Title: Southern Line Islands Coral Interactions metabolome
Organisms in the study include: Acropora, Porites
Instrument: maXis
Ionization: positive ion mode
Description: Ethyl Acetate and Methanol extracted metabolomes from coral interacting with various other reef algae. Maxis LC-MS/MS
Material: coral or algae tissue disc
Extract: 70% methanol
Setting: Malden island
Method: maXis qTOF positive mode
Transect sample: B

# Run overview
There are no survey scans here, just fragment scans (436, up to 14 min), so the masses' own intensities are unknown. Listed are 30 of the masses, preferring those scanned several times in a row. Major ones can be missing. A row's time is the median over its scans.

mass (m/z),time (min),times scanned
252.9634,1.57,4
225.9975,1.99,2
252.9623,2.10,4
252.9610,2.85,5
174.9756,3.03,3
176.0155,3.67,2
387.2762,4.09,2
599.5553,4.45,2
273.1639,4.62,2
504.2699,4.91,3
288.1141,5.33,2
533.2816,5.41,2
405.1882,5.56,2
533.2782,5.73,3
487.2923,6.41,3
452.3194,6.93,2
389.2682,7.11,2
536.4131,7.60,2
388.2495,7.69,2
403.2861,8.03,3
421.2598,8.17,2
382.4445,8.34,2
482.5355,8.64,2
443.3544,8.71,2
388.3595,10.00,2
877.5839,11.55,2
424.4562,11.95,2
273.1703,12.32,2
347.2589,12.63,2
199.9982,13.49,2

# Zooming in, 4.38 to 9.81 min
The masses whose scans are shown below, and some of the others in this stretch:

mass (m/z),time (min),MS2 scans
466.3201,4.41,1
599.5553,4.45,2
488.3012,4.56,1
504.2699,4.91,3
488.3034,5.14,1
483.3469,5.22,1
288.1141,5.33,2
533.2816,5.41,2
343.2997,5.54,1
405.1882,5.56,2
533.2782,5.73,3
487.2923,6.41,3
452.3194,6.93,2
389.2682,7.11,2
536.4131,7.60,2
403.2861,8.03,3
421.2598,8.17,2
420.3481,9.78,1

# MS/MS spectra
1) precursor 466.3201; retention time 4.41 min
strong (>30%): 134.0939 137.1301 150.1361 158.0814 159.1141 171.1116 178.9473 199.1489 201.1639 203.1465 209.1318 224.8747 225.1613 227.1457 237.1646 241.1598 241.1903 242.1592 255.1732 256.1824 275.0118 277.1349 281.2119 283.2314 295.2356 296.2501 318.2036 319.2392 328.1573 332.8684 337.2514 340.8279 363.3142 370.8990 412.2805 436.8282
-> Best ion formula, uncertain: C26H44NO6+. Likely class: Steroids and steroid derivatives.
Peak assignments: m/z 158.0814 C7H12NO3+; m/z 199.1489 C15H19+; m/z 201.1639 C15H21+; m/z 209.1318 C16H17+; m/z 225.1613 C17H21+; m/z 227.1457 C16H19O+; m/z 237.1646 C18H21+; m/z 241.1598 C17H21O+; m/z 255.1732 C18H23O+; m/z 281.2119 C17H29O3+ (C9H15NO3 lost); m/z 319.2392 C24H31+; m/z 337.2514 C24H33O+

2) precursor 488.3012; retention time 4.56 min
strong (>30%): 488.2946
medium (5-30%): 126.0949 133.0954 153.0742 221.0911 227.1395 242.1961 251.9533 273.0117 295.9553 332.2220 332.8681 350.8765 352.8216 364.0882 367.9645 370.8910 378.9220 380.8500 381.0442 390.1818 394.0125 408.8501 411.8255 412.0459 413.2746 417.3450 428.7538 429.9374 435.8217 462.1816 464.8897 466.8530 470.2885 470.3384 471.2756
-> Best ion formula, uncertain: C26H43NNaO6+. This ion alone may not settle the call. Some main peaks are unassigned, so the spectrum may be mixed.

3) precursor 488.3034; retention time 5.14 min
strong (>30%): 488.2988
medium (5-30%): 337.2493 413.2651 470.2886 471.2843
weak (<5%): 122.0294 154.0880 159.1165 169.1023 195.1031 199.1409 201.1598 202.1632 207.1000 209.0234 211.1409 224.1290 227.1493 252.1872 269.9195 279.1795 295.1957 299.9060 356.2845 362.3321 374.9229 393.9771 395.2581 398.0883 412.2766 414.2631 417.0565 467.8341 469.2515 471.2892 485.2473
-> Best ion formula, uncertain: C26H43NNaO6+. This ion alone may not settle the call.

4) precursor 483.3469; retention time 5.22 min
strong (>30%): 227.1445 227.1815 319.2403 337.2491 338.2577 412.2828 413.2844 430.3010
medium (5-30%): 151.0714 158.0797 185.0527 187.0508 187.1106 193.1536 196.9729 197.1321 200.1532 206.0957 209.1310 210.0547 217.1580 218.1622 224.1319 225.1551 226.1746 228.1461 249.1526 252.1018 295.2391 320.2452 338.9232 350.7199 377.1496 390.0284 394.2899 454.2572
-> Likely glycocholic acid, CC(CCC(=O)NCC(=O)O)C1CCC2C3C(O)CC4CC(O)CCC4(C)C3CC(O)C12C or a close isomer (C26H43NO6, [M+NH4]+).
Peak assignments: m/z 151.0714 C4H11N2O4+; m/z 158.0797 C7H12NO3+; m/z 187.0508 C10H7N2O2+; m/z 187.1106 C13H15O+; m/z 193.1536 C8H21N2O3+; m/z 197.1321 C15H17+; m/z 206.0957 C15H12N+; m/z 209.1310 C16H17+; m/z 210.0547 C13H8NO2+; m/z 217.1580 C15H21O+; m/z 227.1445 C16H19O+; m/z 227.1815 C17H23+; m/z 252.1018 C16H14NO2+; m/z 295.2391 C17H31N2O2+ (C9H16O4 lost); m/z 412.2828 C26H38NO3+

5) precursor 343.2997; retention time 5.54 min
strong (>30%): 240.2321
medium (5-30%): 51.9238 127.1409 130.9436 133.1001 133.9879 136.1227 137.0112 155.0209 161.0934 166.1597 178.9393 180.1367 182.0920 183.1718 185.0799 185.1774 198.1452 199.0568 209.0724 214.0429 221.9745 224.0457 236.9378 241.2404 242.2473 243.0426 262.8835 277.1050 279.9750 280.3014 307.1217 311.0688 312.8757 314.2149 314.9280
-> Best ion formula, uncertain: C19H39N2O3+. This scan alone may not settle the call.
Peak assignments: m/z 133.1001 C10H13+; m/z 161.0934 C6H13N2O3+ (C13H26 lost); m/z 166.1597 C11H20N+ (C8H19NO3 lost); m/z 180.1367 C11H18NO+; m/z 240.2321 C15H30NO+ (C4H9NO2 lost); m/z 242.2473 C15H32NO+ (C4H7NO2 lost)

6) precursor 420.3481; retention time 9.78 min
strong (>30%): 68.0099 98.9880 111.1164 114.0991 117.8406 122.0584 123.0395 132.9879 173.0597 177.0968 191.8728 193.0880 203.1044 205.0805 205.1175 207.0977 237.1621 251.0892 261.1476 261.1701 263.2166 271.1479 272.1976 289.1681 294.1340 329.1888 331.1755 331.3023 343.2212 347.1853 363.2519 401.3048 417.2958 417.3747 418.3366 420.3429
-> Best ion formula, uncertain: C26H46NO3+. Some main peaks are unassigned, so the spectrum may be mixed.

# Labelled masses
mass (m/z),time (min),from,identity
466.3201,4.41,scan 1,tentatively C26H44NO6+
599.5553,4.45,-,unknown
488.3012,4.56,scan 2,tentatively C26H43NNaO6+ (the spectrum may be mixed)
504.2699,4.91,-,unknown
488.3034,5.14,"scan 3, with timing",probably [M+Na]+ of the molecule that gives 483.3469 (likely glycocholic acid or an isomer)
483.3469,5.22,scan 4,"likely glycocholic acid or an isomer, C26H43NO6 [M+NH4]+"
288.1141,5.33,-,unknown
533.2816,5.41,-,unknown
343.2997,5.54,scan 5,tentatively C19H39N2O3+
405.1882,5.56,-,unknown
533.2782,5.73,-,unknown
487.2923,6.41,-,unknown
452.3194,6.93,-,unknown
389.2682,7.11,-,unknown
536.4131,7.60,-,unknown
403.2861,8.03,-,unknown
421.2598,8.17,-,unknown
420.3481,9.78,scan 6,tentatively C26H46NO3+ (the spectrum may be mixed)

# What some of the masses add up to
- At 5.22 min, 2 masses probably come from one molecule, likely glycocholic acid or an isomer (C26H43NO6): 483.3469 [M+NH4]+ and 488.3034 [M+Na]+.